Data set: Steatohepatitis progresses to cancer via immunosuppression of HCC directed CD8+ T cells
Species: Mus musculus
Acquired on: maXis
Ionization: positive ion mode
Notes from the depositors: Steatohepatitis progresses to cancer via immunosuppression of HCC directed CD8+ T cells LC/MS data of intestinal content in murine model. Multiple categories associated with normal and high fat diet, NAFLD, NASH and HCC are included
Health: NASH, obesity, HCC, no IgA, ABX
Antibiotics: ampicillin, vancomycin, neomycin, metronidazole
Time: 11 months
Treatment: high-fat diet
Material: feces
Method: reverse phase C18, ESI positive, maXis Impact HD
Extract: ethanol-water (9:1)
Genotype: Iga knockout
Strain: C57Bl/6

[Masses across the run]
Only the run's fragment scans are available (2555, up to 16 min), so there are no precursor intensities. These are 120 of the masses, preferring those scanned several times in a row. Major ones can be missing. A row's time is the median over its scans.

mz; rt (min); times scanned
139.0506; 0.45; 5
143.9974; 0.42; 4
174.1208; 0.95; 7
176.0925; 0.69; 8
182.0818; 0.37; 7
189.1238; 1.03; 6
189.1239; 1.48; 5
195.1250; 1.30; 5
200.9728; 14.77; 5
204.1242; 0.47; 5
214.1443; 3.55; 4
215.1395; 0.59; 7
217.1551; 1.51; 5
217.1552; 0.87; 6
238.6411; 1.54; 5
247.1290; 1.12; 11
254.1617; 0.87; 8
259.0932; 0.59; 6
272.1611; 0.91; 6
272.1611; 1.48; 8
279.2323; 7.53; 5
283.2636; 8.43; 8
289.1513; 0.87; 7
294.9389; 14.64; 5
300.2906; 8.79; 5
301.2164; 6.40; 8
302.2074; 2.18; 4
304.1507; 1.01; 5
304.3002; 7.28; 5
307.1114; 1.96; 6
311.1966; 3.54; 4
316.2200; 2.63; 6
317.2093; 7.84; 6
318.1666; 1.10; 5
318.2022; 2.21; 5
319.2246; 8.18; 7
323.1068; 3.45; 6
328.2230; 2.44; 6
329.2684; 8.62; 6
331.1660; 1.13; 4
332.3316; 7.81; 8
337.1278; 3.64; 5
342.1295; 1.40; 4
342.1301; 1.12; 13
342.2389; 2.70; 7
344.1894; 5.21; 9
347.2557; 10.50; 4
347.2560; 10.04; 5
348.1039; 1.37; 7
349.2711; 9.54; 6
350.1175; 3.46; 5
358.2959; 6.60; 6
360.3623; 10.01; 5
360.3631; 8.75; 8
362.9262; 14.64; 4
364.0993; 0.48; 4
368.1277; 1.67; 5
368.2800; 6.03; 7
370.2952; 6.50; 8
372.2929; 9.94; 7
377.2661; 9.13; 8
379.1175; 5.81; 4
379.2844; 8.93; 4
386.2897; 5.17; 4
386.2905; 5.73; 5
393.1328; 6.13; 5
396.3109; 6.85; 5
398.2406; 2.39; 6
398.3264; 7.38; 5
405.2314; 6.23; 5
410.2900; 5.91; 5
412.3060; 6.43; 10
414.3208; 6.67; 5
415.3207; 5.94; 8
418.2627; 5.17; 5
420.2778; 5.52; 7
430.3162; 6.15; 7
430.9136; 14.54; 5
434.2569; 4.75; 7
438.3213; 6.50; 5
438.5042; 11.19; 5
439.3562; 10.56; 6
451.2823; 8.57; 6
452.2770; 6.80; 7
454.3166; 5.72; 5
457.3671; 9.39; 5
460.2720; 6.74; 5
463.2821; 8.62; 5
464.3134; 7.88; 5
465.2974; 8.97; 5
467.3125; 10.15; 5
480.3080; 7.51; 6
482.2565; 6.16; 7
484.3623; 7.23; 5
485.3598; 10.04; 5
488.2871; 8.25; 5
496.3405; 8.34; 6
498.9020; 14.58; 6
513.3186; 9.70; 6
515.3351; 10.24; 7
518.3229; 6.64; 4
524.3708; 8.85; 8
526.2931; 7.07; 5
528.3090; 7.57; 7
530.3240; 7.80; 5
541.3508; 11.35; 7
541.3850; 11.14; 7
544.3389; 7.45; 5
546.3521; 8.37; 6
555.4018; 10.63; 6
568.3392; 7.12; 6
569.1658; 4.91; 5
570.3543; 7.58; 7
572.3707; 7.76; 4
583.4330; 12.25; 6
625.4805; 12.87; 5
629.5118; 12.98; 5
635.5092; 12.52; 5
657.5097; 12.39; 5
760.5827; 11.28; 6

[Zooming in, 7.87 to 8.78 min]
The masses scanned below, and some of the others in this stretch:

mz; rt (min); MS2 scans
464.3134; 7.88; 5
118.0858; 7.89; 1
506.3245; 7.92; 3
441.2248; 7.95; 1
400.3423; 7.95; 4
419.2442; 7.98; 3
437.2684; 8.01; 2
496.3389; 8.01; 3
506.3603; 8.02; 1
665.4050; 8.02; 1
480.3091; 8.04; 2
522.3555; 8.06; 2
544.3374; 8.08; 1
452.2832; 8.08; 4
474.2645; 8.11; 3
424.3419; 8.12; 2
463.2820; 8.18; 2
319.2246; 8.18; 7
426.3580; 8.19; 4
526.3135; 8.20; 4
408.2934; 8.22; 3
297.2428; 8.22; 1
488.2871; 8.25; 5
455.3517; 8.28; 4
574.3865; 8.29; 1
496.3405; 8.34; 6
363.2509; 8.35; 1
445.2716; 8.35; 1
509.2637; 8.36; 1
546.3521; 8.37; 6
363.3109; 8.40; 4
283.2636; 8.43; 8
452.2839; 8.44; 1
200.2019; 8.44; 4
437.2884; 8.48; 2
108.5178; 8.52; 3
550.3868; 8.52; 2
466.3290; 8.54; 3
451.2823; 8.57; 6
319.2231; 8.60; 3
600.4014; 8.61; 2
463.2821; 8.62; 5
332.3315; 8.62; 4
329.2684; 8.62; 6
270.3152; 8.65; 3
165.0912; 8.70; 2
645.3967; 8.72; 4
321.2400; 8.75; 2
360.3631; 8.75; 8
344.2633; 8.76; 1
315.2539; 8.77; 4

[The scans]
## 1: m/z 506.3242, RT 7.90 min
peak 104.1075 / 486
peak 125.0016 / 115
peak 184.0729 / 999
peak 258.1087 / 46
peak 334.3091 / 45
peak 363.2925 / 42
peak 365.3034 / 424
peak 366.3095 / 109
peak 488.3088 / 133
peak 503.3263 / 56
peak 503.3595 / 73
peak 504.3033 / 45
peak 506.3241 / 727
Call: Ion formula C25H49NO7P+; adduct and structure open. (p = 1.00). Likely class: Glycerophospholipids.
Assigned peaks: m/z 506.3241 C25H49NO7P+ (precursor); m/z 365.3034 C23H41O3+ loss of C2H8NO4P; m/z 363.2925 C23H39O3+; m/z 334.3091 C22H40NO+ loss of C3H9O6P; m/z 258.1087 C8H21NO6P+; m/z 184.0729 C5H15NO4P+; m/z 104.1075 C5H14NO+

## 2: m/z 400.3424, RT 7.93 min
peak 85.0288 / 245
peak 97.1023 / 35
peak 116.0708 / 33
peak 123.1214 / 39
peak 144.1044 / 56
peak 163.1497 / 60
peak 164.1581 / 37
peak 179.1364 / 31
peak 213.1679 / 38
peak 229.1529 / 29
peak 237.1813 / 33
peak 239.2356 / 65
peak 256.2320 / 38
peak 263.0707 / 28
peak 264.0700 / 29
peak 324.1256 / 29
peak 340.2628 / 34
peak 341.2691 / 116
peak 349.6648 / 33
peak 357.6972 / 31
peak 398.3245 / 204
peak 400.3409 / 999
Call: Ion formula C23H46NO4+; adduct and structure open.

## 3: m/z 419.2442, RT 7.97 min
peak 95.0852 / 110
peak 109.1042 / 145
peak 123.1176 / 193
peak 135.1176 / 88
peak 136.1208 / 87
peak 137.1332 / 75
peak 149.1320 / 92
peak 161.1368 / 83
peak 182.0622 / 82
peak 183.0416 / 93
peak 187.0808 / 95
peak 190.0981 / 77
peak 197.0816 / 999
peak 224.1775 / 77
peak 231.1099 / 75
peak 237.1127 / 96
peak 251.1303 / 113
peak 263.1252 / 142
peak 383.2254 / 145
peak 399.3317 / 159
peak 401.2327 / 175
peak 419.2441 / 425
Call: Best ion formula, uncertain: C24H35O6+. (p = 0.62).
Assigned peaks: m/z 419.2441 C24H35O6+ (precursor); m/z 401.2327 C24H33O5+ loss of H2O; m/z 383.2254 C24H31O4+ loss of 2 H2O; m/z 251.1303 C14H19O4+ loss of C10H16O2; m/z 237.1127 C13H17O4+ loss of C11H18O2; m/z 197.0816 C10H13O4+; m/z 149.1320 C11H17+; m/z 137.1332 C10H17+; m/z 135.1176 C10H15+; m/z 123.1176 C9H15+; m/z 95.0852 C7H11+

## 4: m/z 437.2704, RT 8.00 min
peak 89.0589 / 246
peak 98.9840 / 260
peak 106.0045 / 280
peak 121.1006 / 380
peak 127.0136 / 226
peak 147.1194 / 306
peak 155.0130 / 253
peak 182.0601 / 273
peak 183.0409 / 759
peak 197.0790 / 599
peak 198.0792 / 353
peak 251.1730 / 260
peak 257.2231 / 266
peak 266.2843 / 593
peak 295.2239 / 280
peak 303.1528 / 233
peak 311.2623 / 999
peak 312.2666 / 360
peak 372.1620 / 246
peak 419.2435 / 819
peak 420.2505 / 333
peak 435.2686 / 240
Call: Best ion formula, uncertain: C24H38NO6+. What was isolated is the M+1 isotope of that ion.

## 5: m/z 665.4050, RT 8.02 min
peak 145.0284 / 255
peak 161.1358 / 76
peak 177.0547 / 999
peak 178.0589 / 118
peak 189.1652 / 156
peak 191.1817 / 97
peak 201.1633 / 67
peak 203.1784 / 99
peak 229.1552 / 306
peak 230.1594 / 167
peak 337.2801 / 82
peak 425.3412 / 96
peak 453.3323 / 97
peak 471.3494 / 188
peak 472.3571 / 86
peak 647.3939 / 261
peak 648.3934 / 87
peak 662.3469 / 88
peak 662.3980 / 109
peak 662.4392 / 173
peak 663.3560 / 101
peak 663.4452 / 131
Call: Best ion formula, uncertain: C40H57O8+. (p = 0.88).
Assigned peaks: m/z 647.3939 C40H55O7+ loss of H2O; m/z 471.3494 C30H47O4+ loss of C10H10O4; m/z 425.3412 C29H45O2+; m/z 203.1784 C15H23+; m/z 201.1633 C15H21+; m/z 189.1652 C14H21+; m/z 177.0547 C10H9O3+; m/z 145.0284 C9H5O2+

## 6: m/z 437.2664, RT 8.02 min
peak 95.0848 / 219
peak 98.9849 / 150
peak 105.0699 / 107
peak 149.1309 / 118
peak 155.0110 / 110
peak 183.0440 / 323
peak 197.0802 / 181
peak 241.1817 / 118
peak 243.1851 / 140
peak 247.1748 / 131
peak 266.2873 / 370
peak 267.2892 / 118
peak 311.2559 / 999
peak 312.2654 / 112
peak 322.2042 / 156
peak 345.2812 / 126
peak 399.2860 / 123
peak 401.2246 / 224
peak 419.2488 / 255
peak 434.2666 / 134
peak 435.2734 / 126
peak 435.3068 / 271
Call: A weak lead: LPA 18:1, C21H41O7P, [M+H]+.

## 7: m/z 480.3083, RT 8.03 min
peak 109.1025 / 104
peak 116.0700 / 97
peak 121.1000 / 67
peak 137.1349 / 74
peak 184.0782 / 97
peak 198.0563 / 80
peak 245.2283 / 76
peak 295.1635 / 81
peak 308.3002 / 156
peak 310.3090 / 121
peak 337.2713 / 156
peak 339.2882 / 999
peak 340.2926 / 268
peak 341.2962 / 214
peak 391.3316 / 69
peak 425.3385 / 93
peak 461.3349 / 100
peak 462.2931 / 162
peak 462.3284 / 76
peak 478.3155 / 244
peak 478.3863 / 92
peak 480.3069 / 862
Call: Ion formula C23H47NO7P+; adduct and structure open. (p = 0.97). Likely class: Glycerophospholipids.
Assigned peaks: m/z 480.3069 C23H47NO7P+ (precursor); m/z 339.2882 C21H39O3+ loss of C2H8NO4P; m/z 337.2713 C21H37O3+; m/z 310.3090 C20H40NO+ loss of C3H7O6P; m/z 245.2283 C18H29+; m/z 121.1000 C9H13+; m/z 116.0700 C5H10NO2+; m/z 109.1025 C8H13+

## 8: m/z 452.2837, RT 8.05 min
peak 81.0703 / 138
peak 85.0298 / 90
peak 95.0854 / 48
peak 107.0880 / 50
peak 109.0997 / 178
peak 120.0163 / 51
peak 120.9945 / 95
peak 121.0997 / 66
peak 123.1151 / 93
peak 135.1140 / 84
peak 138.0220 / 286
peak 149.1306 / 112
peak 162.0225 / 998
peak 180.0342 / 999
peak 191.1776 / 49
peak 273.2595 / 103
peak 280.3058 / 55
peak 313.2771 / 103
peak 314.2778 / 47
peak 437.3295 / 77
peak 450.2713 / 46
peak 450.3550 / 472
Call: Tentatively CC(=O)NC(CS(=O)CC=C(C)CCC=C(C)CCC=C(C)CCC=C(C)C)C(=O)O (C25H41NO4S, [M+H]+). (p = 0.53).
Assigned peaks: m/z 180.0342 C5H10NO4S+; m/z 162.0225 C5H8NO3S+; m/z 138.0220 C3H8NO3S+; m/z 120.9945 C3H5O3S+; m/z 95.0854 C7H11+; m/z 85.0298 C4H5O2+; m/z 81.0703 C6H9+
Structure candidates for C25H41NO4S [M+H]+, most likely first: CC(=O)NC(CS(=O)CC=C(C)CCC=C(C)CCC=C(C)CCC=C(C)C)C(=O)O (0.53); not listed (0.47)

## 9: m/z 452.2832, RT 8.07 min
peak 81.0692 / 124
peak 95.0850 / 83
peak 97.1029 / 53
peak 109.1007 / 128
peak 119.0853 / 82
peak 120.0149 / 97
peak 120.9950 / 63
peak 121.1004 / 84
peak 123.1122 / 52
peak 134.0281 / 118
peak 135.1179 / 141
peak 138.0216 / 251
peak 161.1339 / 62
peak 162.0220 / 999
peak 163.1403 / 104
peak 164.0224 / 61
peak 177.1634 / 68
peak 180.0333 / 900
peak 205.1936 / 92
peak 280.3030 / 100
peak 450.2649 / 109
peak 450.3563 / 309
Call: Tentatively CC(=O)NC(CS(=O)CC=C(C)CCC=C(C)CCC=C(C)CCC=C(C)C)C(=O)O (C25H41NO4S, [M+H]+). (p = 0.52).
Assigned peaks: m/z 205.1936 C15H25+; m/z 180.0333 C5H10NO4S+; m/z 177.1634 C13H21+; m/z 162.0220 C5H8NO3S+; m/z 161.1339 C12H17+; m/z 138.0216 C3H8NO3S+; m/z 135.1179 C10H15+; m/z 134.0281 C4H8NO2S+; m/z 121.1004 C9H13+; m/z 120.9950 C3H5O3S+; m/z 119.0853 C9H11+; m/z 109.1007 C8H13+; m/z 95.0850 C7H11+; m/z 81.0692 C6H9+
Structure candidates for C25H41NO4S [M+H]+, most likely first: CC(=O)NC(CS(=O)CC=C(C)CCC=C(C)CCC=C(C)CCC=C(C)C)C(=O)O (0.52); not listed (0.48)

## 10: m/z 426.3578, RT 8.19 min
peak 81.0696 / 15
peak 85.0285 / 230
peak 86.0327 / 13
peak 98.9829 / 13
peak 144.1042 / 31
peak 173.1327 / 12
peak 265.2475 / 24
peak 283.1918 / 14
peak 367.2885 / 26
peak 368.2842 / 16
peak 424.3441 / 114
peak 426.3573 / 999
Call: Ion formula C25H48NO4+; adduct and structure open. (p = 0.98). Likely class: Fatty Acyls.
Assigned peaks: m/z 426.3573 C25H48NO4+ (precursor); m/z 283.1918 C16H27O4+ loss of C9H21N; m/z 173.1327 C13H17+; m/z 85.0285 C4H5O2+; m/z 81.0696 C6H9+

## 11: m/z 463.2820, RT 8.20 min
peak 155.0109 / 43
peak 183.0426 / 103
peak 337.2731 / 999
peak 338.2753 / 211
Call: [M+H]+ of C23H43O7P; a weak lead is CCCCCC=CCC=CCCCCCCCC(=O)OCC(O)COP(=O)(O)OCC or something close to it. (p = 0.52).
Assigned peaks: m/z 337.2731 C21H37O3+ loss of C2H7O4P; m/z 183.0426 C5H12O5P+; m/z 155.0109 C3H8O5P+
Structure candidates for C23H43O7P [M+H]+, most likely first: CCCCCC=CCC=CCCCCCCCC(=O)OCC(O)COP(=O)(O)OCC (0.41); CCCCCC=CCC=CCCCCCCCC(=O)OC(CO)COP(=O)(O)OCC (in silico) (0.05); not listed (0.54)

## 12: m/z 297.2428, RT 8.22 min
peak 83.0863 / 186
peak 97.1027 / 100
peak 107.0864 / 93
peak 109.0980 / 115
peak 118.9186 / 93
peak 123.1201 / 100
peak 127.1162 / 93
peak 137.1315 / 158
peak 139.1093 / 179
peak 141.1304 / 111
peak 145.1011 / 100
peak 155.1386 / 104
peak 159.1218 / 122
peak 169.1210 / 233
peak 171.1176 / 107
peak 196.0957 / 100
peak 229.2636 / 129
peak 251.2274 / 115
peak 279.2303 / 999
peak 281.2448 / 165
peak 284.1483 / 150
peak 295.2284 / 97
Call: Ion formula C18H33O3+; adduct and structure open. (p = 0.99).
Assigned peaks: m/z 279.2303 C18H31O2+ loss of H2O; m/z 169.1210 C10H17O2+ loss of C8H16O; m/z 145.1011 C11H13+; m/z 137.1315 C10H17+ loss of C8H16O3; m/z 107.0864 C8H11+ loss of C10H22O3; m/z 97.1027 C7H13+; m/z 83.0863 C6H11+

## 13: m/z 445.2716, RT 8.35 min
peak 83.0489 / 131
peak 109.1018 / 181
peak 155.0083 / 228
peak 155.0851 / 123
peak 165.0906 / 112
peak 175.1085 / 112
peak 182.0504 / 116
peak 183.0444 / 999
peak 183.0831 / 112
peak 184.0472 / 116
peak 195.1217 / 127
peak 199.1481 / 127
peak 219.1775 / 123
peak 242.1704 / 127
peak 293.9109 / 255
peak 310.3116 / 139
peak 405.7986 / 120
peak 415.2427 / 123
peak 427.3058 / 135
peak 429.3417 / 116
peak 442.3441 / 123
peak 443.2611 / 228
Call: Best ion formula, uncertain: C23H42O6P+. Another ion of the same compound would help confirm this.

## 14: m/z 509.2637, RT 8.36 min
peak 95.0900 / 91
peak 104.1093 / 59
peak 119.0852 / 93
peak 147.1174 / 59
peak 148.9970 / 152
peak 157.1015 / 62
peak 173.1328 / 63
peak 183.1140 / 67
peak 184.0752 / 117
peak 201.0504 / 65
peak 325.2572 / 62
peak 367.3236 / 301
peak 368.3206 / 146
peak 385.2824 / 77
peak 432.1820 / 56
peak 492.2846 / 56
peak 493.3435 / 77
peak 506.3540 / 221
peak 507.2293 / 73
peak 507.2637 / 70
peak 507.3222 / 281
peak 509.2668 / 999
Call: Fragments with one fitting formula: 173.1328 C13H17+, 157.1015 C12H13+, 147.1174 C11H15+.

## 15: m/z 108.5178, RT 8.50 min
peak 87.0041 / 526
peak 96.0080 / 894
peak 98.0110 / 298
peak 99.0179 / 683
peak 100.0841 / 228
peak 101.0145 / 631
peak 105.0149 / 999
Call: Not annotated.

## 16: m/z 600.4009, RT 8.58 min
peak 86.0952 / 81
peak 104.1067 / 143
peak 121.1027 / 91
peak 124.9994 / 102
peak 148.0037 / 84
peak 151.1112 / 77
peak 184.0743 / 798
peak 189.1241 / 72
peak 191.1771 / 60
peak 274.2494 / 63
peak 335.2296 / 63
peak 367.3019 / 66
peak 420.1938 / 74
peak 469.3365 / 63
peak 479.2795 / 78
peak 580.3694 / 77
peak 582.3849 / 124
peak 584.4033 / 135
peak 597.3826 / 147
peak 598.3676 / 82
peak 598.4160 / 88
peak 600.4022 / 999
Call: Level 3: LPC 24:4 | C32H58NO7P | [M+H]+.
Assigned peaks: m/z 600.4022 C32H59NO7P+ (precursor); m/z 151.1112 C10H15O+; m/z 124.9994 C2H6O4P+; m/z 121.1027 C9H13+; m/z 104.1067 C5H14NO+; m/z 86.0952 C5H12N+

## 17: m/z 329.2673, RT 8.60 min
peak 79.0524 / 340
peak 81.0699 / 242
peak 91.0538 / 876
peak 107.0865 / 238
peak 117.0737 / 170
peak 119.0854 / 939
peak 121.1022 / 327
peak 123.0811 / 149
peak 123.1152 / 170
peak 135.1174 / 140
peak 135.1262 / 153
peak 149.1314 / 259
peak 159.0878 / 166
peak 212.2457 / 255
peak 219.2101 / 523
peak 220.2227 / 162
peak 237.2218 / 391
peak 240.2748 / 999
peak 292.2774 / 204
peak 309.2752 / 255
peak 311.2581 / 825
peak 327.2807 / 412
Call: Likely formula C19H36O4 ([M+H]+, ion C19H37O4+). This scan alone may not settle the call. (p = 0.74).
Assigned peaks: m/z 311.2581 C19H35O3+ loss of H2O; m/z 237.2218 C16H29O+ loss of C3H8O3; m/z 219.2101 C16H27+; m/z 149.1314 C11H17+; m/z 135.1174 C10H15+; m/z 123.0811 C8H11O+; m/z 121.1022 C9H13+; m/z 119.0854 C9H11+; m/z 107.0865 C8H11+; m/z 91.0538 C7H7+; m/z 81.0699 C6H9+

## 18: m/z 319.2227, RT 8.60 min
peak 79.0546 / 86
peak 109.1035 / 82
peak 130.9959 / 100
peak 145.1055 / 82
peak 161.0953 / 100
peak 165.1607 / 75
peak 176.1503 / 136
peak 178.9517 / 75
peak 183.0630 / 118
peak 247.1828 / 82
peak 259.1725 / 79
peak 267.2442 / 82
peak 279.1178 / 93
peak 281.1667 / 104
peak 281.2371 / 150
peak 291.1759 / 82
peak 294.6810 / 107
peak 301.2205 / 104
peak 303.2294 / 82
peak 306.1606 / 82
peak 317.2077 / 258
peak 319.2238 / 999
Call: Best ion formula, uncertain: C18H32NaO3+. Another ion of the same compound would help confirm this.

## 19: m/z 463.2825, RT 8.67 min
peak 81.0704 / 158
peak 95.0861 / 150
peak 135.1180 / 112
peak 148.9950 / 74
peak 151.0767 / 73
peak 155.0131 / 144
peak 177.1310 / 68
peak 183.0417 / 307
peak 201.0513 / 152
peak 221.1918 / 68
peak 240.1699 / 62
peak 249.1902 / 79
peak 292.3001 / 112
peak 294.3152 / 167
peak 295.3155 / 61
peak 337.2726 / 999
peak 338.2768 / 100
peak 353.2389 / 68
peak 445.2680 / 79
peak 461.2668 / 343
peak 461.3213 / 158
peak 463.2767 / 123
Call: Likely CCCCCC=CCC=CCCCCCCCC(=O)OCC(O)COP(=O)(O)OCC or a close isomer (C23H43O7P, [M+H]+). (p = 0.72). Likely class: Glycerophospholipids.
Assigned peaks: m/z 445.2680 C23H42O6P+ loss of H2O; m/z 337.2726 C21H37O3+ loss of C2H7O4P; m/z 221.1918 C15H25O+; m/z 201.0513 C5H14O6P+; m/z 183.0417 C5H12O5P+; m/z 151.0767 C9H11O2+; m/z 135.1180 C10H15+; m/z 95.0861 C7H11+; m/z 81.0704 C6H9+

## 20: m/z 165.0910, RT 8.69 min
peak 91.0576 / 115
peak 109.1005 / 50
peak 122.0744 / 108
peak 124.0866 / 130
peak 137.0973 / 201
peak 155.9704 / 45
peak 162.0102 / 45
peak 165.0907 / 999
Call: Best ion formula, uncertain: C10H13O2+. Possibly formed in the source.

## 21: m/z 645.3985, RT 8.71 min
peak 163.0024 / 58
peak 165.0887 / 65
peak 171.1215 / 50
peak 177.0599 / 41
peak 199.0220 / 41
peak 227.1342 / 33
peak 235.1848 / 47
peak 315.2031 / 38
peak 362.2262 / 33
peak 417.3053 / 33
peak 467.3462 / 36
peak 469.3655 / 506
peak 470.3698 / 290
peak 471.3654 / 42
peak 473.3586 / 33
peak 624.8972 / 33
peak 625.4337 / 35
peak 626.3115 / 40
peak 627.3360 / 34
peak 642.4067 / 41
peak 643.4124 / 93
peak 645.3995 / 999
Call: Best ion formula, uncertain: C35H58NaO9+. (p = 0.81).
Assigned peaks: m/z 645.3995 C35H58NaO9+ (precursor); m/z 473.3586 C28H50NaO4+ loss of C7H8O5; m/z 469.3655 C29H50NaO3+ loss of C6H8O6; m/z 467.3462 C29H48NaO3+ loss of C6H10O6; m/z 199.0220 C6H8NaO6+; m/z 165.0887 C8H14NaO2+

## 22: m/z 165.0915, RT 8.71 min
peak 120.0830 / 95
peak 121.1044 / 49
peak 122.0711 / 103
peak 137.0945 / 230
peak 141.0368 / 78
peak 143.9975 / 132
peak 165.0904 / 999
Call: Best ion formula, uncertain: C10H13O2+. Possibly formed in the source.

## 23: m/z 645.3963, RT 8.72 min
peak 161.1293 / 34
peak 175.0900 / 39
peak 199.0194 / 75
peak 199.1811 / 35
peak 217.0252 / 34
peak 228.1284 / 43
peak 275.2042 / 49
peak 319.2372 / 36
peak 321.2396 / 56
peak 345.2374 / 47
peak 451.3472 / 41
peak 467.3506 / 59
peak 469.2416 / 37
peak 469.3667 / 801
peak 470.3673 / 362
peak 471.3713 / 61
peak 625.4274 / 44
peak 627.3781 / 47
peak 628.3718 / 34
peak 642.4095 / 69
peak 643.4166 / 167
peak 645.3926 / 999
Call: Best ion formula, uncertain: C35H58NaO9+. This scan alone may not settle the call. (p = 0.80).
Assigned peaks: m/z 645.3926 C35H58NaO9+ (precursor); m/z 469.3667 C29H50NaO3+ loss of C6H8O6; m/z 345.2374 C20H34NaO3+; m/z 321.2396 C18H34NaO3+

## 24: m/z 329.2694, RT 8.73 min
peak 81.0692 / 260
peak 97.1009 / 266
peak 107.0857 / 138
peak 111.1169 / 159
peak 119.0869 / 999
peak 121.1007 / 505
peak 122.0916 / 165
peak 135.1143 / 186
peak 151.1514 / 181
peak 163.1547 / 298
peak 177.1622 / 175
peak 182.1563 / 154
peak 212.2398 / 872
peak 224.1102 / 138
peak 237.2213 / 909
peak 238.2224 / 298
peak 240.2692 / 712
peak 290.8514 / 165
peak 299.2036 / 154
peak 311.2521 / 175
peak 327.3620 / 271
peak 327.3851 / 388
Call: Ion formula C19H37O4+; adduct and structure open. This scan alone may not settle the call. Some main peaks are unassigned, so the spectrum may be mixed.

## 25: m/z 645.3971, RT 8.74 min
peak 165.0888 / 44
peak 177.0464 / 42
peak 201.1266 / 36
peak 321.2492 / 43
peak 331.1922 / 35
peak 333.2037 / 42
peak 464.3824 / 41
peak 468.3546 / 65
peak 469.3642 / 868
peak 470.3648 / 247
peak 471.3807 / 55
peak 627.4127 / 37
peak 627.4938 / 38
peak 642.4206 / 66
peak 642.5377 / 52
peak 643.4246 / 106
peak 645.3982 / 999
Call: Best ion formula, uncertain: C35H58NaO9+. This scan alone may not settle the call. (p = 0.80).
Assigned peaks: m/z 645.3982 C35H58NaO9+ (precursor); m/z 469.3642 C29H50NaO3+ loss of C6H8O6; m/z 331.1922 C20H27O4+; m/z 165.0888 C8H14NaO2+

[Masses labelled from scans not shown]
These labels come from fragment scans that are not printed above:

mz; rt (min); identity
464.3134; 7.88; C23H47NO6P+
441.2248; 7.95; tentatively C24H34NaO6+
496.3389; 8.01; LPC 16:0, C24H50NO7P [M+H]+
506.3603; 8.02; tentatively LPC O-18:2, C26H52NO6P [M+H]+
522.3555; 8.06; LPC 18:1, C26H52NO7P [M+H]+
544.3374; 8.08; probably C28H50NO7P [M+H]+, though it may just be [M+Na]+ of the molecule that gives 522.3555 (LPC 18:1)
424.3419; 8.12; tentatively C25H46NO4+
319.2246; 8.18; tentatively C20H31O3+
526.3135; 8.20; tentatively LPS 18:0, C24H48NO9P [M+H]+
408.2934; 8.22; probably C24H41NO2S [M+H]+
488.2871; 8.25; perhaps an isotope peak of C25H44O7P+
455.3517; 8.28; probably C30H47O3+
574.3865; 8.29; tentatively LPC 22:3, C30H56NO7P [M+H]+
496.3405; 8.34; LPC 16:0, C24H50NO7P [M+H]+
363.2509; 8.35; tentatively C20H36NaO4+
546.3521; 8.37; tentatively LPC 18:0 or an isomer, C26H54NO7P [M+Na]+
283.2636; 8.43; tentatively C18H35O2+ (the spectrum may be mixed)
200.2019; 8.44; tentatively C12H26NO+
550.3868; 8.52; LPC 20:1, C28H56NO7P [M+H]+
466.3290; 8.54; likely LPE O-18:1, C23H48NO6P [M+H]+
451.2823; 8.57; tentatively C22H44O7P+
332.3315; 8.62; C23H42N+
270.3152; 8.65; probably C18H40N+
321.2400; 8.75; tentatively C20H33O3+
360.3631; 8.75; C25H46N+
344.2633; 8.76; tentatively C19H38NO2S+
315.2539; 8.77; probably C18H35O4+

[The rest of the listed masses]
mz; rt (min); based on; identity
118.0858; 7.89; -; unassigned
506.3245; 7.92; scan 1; C25H49NO7P+
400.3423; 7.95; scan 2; probably C23H46NO4+
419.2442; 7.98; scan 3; tentatively C24H35O6+
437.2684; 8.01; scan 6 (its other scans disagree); tentatively LPA 18:1, C21H41O7P [M+H]+
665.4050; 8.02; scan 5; tentatively C40H57O8+
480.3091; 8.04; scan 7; C23H47NO7P+
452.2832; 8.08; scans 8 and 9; tentatively CC(=O)NC(CS(=O)CC=C(C)CCC=C(C)CCC=C(C)CCC=C(C)C)C(=O)O, C25H41NO4S [M+H]+
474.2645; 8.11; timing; probably [M+Na]+ of the molecule that gives 452.2832 (C25H41NO4S)
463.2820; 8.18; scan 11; tentatively CCCCCC=CCC=CCCCCCCCC(=O)OCC(O)COP(=O)(O)OCC or an isomer, C23H43O7P [M+H]+
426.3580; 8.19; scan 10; C25H48NO4+
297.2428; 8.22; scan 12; C18H33O3+
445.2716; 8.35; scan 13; tentatively C23H42O6P+
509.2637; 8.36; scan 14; unassigned
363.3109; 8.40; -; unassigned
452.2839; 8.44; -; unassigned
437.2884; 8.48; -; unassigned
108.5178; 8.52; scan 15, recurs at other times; unassigned (perhaps background, or a peak's tail)
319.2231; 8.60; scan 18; tentatively C18H32NaO3+
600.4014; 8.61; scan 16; LPC 24:4, C32H58NO7P [M+H]+
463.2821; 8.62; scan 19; likely CCCCCC=CCC=CCCCCCCCC(=O)OCC(O)COP(=O)(O)OCC or an isomer, C23H43O7P [M+H]+
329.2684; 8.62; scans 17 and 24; probably C19H36O4 [M+H]+
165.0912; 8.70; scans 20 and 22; tentatively C10H13O2+
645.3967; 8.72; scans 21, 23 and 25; tentatively C35H58NaO9+

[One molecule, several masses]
- At 8.08 min, 2 masses probably come from one molecule, tentatively CC(=O)NC(CS(=O)CC=C(C)CCC=C(C)CCC=C(C)CCC=C(C)C)C(=O)O (C25H41NO4S): 452.2832 [M+H]+ and 474.2645 [M+Na]+.